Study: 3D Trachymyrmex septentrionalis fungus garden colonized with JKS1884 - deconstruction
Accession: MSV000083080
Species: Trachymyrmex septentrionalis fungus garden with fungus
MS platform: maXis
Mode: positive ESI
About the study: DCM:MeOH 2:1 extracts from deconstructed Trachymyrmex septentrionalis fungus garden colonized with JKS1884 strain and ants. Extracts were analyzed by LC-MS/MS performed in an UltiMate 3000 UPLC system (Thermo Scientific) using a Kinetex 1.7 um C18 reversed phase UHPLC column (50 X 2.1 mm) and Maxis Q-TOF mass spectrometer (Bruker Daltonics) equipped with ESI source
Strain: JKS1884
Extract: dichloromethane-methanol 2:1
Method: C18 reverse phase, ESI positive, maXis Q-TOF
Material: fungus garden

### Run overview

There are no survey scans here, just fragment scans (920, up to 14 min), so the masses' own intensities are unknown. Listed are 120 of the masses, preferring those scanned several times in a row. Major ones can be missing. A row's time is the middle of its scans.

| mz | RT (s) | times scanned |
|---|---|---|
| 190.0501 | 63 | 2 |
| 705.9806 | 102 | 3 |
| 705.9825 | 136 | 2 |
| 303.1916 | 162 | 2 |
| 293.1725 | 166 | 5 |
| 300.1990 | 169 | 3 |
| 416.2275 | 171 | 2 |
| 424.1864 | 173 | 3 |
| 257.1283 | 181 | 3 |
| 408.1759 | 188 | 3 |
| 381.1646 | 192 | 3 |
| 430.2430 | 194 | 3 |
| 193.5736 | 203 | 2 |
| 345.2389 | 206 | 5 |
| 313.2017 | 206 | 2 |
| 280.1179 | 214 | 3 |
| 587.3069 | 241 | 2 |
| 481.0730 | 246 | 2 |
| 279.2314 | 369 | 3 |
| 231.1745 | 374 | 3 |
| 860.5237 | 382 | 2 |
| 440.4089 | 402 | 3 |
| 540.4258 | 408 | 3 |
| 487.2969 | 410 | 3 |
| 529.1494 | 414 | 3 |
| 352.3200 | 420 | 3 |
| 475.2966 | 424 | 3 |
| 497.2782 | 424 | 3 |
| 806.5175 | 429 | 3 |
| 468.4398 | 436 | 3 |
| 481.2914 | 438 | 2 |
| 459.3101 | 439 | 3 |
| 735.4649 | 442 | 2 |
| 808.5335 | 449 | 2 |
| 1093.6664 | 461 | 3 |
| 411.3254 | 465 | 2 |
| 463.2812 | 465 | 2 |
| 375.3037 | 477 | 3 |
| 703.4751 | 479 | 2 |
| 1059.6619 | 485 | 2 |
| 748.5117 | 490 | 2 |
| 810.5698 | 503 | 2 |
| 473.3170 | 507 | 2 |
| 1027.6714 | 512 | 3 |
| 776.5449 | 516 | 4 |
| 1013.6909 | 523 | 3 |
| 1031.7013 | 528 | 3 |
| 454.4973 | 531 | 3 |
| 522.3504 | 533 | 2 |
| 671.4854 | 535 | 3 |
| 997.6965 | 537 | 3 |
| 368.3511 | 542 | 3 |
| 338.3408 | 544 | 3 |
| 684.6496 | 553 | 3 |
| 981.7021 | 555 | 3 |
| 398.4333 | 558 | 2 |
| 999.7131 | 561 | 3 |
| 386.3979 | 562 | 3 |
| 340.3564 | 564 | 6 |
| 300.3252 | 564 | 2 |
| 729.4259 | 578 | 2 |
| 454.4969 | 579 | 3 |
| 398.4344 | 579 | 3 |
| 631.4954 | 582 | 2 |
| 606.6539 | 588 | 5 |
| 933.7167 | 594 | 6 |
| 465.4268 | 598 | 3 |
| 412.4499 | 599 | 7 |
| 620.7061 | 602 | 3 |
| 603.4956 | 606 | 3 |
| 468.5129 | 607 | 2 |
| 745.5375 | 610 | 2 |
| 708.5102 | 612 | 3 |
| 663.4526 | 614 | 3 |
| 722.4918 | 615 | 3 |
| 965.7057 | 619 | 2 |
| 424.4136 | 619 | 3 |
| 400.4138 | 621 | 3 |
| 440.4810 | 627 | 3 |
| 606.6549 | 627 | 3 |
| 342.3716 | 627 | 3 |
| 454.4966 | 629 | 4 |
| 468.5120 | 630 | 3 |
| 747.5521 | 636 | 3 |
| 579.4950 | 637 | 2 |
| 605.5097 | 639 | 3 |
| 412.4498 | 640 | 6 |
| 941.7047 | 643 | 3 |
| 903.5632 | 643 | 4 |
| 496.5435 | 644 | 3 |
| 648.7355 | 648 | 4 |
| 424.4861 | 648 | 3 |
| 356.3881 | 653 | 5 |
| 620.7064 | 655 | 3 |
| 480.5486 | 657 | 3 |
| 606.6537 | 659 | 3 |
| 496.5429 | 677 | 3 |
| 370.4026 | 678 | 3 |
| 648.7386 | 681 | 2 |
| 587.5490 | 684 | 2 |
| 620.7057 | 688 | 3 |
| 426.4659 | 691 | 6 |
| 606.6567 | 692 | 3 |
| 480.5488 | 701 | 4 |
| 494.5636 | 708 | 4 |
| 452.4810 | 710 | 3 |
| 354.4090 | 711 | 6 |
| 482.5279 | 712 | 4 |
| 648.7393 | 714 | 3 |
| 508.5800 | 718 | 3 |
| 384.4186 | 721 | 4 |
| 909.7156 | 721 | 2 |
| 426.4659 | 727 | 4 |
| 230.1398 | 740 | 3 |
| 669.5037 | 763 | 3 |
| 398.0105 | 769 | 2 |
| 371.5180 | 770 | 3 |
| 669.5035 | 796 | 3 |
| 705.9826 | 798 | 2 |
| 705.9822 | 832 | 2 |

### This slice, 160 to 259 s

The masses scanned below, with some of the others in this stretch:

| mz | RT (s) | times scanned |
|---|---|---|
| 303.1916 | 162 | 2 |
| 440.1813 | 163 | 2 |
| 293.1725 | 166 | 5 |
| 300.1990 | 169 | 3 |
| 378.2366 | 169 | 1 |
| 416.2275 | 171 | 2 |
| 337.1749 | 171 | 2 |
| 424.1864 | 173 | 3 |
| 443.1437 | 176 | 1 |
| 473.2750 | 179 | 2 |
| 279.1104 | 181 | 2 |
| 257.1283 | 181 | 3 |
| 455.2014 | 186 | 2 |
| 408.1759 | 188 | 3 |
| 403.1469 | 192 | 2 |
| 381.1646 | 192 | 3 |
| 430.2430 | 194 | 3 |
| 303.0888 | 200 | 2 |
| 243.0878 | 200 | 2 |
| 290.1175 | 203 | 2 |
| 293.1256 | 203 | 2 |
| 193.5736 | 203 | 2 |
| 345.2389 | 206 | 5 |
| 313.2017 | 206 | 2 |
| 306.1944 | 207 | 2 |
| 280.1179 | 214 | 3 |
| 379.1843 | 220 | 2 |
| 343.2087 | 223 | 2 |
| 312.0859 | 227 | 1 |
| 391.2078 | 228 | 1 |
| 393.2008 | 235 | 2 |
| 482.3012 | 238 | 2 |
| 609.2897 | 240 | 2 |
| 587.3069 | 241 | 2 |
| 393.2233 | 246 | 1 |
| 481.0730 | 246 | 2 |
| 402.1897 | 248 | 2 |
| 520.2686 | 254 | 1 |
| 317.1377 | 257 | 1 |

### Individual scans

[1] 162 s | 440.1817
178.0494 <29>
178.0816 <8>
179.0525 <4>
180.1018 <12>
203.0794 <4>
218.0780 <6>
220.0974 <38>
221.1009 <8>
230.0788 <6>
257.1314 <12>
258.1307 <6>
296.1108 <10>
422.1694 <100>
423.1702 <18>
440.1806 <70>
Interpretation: Ion formula C23H26N3O6+; adduct and structure open.

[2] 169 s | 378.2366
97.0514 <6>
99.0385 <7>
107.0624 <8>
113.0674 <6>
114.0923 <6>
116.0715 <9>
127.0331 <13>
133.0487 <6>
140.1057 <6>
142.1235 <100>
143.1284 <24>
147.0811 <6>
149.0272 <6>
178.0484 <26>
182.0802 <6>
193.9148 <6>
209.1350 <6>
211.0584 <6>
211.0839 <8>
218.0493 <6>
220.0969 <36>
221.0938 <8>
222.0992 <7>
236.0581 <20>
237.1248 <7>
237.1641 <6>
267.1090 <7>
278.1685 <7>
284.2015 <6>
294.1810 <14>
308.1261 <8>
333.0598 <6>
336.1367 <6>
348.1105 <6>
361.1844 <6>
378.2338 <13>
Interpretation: Low-mass fragments fit 142.1235 C8H16NO+, 116.0715 C5H10NO2+, 114.0923 C6H12NO+. Formula: undetermined. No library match.

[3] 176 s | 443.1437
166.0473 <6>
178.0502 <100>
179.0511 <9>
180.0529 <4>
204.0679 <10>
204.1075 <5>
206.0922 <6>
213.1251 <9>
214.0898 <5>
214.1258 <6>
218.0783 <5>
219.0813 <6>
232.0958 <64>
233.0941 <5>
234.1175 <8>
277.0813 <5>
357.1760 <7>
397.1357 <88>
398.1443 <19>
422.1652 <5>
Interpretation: Ion C22H23N2O8+, likely [M+H]+ of C22H22N2O8; structure open. This scan alone may not settle the call. Estimated probability 0.73.
Peak assignments:
- 178.0502 C9H8NO3+
- 219.0813 C16H11O+
- 277.0813 C13H13N2O5+

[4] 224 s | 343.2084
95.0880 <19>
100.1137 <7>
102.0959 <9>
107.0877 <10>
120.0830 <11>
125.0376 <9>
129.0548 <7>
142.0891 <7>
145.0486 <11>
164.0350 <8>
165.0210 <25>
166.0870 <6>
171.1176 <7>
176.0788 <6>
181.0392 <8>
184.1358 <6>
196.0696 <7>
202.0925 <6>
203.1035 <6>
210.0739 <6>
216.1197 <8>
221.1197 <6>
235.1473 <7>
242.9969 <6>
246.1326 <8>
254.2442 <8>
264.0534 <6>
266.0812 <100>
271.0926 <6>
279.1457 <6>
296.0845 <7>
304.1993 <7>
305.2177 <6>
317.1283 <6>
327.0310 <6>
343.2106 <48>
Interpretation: Ion formula probably C16H32NaO6+. This scan alone may not settle the call. Much of the strong signal is not assigned to this ion.

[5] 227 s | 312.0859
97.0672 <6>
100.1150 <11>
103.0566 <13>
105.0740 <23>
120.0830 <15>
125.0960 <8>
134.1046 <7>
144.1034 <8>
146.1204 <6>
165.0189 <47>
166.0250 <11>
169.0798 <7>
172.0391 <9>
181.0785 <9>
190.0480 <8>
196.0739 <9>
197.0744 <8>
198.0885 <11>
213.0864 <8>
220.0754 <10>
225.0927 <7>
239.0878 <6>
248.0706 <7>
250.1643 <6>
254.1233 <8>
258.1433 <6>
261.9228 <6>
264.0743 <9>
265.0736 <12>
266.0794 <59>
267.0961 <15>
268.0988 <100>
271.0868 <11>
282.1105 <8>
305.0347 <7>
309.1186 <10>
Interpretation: Ion formula C17H14NO5+; adduct and structure open. This scan alone may not settle the call.

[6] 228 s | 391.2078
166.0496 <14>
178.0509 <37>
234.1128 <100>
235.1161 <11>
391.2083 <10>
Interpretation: Ion formula probably C20H32NaO6+. This scan alone may not settle the call. Much of the strong signal is not assigned to this ion.

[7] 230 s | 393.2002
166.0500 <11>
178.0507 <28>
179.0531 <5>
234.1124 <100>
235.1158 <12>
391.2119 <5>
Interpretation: Ion formula probably C20H29N2O6+. Estimated probability 0.66.
Peak assignments:
- 166.0500 C8H8NO3+
- 178.0507 C9H8NO3+
- 234.1124 C13H16NO3+

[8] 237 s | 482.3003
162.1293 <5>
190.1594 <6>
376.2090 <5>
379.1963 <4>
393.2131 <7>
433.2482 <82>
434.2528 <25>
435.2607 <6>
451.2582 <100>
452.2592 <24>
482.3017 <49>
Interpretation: Ion formula probably C28H40N3O4+. Estimated probability 0.58.
Ranked candidates for C28H39N3O4 [M+H]+:
- Citrinadin B, CNC12CN3C(C)CCCC3CC1(O)C(C)(C)C1(C2)C(=O)Nc2c(C(=O)C3OC3(C)C)cccc21, p=34%
- something else, p=66%
Peak assignments:
- 190.1594 C13H20N+
- 433.2482 C27H33N2O3+
- 451.2582 C27H35N2O4+ (CH5N lost)
- 482.3017 C28H40N3O4+ precursor

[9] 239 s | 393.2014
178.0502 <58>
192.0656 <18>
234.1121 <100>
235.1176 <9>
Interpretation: Ion formula probably C20H29N2O6+. Estimated probability 0.66.
Peak assignments:
- 178.0502 C9H8NO3+
- 192.0656 C10H10NO3+
- 234.1121 C13H16NO3+

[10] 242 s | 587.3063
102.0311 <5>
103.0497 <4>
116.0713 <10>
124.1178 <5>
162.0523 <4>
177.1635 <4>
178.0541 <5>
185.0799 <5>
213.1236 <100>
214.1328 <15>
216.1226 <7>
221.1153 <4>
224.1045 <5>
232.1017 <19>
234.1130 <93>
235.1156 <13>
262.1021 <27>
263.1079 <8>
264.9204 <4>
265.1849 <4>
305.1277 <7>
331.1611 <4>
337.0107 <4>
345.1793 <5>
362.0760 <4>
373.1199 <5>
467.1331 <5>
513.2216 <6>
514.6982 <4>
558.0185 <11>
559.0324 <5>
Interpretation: Ion C30H43N4O8+, likely [M+H]+ of C30H42N4O8; structure open. This ion alone may not settle the call. Estimated probability 0.87.
Peak assignments:
- 103.0497 C3H7N2O2+
- 116.0713 C5H10NO2+
- 177.1635 C13H21+
- 213.1236 C10H17N2O3+
- 216.1226 C10H18NO4+
- 234.1130 C13H16NO3+
- 305.1277 C19H17N2O2+
- 331.1611 C13H23N4O6+
- 513.2216 C27H33N2O8+ (C3H10N2 lost)

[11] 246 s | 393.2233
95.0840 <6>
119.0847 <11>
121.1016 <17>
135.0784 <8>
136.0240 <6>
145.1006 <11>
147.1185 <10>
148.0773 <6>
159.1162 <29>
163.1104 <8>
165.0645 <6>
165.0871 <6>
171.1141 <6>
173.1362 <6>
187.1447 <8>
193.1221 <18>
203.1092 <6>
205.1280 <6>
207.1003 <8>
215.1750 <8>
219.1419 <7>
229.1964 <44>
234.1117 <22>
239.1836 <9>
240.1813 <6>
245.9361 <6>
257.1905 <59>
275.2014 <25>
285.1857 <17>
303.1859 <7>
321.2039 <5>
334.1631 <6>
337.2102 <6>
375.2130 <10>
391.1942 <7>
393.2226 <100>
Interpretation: Mass differences fit H2O to 375.2130. Low-mass fragments fit 159.1162 C12H15+, 145.1006 C11H13+, 121.1016 C9H13+. Formula: undetermined. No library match.

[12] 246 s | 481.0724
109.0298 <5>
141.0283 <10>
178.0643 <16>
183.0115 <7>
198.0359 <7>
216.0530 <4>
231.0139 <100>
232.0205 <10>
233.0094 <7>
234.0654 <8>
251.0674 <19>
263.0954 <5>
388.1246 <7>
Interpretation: Ion C20H21N2O8S2+, likely [M+H]+ of C20H20N2O8S2; structure open. Estimated probability 0.79.
Ranked candidates for C20H20N2O8S2 [M+H]+:
- Gliovirin, COc1ccc(C2SSC34CC56OC5C=CC(O)C6ON3C(=O)C2NC4=O)c(O)c1OC, p=18%
- COc1ccc(C2SC3NC(=O)C4(CC56OC5C=CC(O)C6ON4C3=O)S2)c(O)c1OC, p=6%
- something else, p=76%
Peak assignments:
- 183.0115 C8H7O3S+

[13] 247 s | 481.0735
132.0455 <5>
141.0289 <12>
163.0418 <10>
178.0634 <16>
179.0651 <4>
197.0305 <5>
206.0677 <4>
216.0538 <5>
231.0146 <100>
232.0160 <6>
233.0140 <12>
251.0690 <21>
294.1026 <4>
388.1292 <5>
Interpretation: Ion C20H21N2O8S2+, likely [M+H]+ of C20H20N2O8S2; structure open. Estimated probability 0.76.
Ranked candidates for C20H20N2O8S2 [M+H]+:
- Gliovirin, COc1ccc(C2SSC34CC56OC5C=CC(O)C6ON3C(=O)C2NC4=O)c(O)c1OC, p=17%
- COc1ccc(C2SC3NC(=O)C4(CC56OC5C=CC(O)C6ON4C3=O)S2)c(O)c1OC, p=6%
- something else, p=77%
Peak assignments:
- 132.0455 C8H6NO+
- 141.0289 C5H5N2O3+
- 178.0634 C10H10O3+•

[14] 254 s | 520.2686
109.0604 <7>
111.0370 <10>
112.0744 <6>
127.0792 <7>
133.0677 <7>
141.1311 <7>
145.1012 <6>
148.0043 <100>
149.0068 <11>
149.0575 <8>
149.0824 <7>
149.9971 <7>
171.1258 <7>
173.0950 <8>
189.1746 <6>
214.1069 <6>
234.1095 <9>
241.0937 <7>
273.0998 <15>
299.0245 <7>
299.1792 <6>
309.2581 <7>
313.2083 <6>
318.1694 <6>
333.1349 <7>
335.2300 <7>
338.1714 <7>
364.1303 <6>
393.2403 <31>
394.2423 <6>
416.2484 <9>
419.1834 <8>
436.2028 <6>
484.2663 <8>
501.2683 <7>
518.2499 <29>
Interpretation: Ion formula C26H43NNaO6S+; adduct and structure open. This scan alone may not settle the call. Estimated probability 0.95.
Peak assignments:
- 112.0744 C4H11NNaO+
- 133.0677 C6H13OS+
- 145.1012 C11H13+
- 148.0043 C2H7NNaO3S+
- 149.0575 C7H10NaO2+
- 173.0950 C10H14NaO+
- 214.1069 C10H16NO4+
- 234.1095 C11H17NNaO3+
- 333.1349 C13H26NaO6S+
- 416.2484 C21H38NO5S+

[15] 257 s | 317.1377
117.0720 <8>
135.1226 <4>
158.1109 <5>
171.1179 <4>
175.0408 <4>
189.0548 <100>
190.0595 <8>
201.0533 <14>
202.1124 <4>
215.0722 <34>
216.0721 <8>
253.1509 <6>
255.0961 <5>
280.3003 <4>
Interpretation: Ion C18H21O5+, likely [M+H]+ of C18H20O5; structure open. This scan alone may not settle the call. Estimated probability 0.74.
Ranked candidates for C18H20O5 [M+H]+:
- CC(=O)OC(CC=C(C)C)c1coc(-c2cc(O)ccc2O)c1, p=15%
- something else, p=85%
Peak assignments:
- 171.1179 C13H15+
- 189.0548 C11H9O3+

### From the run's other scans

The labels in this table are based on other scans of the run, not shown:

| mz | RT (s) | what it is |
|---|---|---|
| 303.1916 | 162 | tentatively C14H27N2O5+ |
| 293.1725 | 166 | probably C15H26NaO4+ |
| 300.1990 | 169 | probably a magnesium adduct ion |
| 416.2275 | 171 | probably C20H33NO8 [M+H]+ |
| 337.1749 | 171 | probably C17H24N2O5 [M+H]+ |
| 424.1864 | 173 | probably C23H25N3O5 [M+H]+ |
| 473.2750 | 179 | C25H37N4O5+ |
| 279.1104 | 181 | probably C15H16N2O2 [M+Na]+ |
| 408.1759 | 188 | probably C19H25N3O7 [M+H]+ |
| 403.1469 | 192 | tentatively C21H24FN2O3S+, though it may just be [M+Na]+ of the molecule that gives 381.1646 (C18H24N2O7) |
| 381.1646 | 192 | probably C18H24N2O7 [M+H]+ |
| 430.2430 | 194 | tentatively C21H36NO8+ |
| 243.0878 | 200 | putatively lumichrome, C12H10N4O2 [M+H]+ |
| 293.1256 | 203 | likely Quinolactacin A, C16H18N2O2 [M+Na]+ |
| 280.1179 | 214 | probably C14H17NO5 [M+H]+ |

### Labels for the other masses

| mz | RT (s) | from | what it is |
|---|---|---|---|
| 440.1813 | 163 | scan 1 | probably C23H26N3O6+ |
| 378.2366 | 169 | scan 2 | unassigned |
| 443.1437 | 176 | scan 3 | probably C22H22N2O8 [M+H]+ |
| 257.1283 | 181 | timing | probably [M+H]+ of the molecule that gives 279.1104 (C15H16N2O2) |
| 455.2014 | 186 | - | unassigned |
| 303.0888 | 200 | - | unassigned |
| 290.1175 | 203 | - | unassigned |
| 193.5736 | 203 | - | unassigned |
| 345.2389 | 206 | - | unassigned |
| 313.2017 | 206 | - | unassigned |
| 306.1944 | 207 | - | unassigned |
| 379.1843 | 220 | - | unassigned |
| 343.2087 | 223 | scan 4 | tentatively C16H32NaO6+ (the spectrum may be mixed) |
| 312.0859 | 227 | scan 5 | probably C17H14NO5+ |
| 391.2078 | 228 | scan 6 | tentatively C20H32NaO6+ (the spectrum may be mixed) |
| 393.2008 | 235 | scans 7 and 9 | tentatively C20H29N2O6+ |
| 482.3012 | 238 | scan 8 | tentatively C28H40N3O4+ |
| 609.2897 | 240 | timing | probably [M+Na]+ of the molecule that gives 587.3069 (C30H42N4O8) |
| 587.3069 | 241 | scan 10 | probably C30H42N4O8 [M+H]+ |
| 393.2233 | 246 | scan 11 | unassigned |
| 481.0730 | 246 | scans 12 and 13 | probably C20H20N2O8S2 [M+H]+ |
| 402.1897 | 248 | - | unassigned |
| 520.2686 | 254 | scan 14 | probably C26H43NNaO6S+ |
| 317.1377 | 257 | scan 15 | probably C18H20O5 [M+H]+ |

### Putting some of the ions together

- At 181 s, 2 masses probably come from one molecule, C15H16N2O2: 279.1104 [M+Na]+ and 257.1283 [M+H]+.
- At 241 s, 2 masses probably come from one molecule, C30H42N4O8: 587.3069 [M+H]+ and 609.2897 [M+Na]+.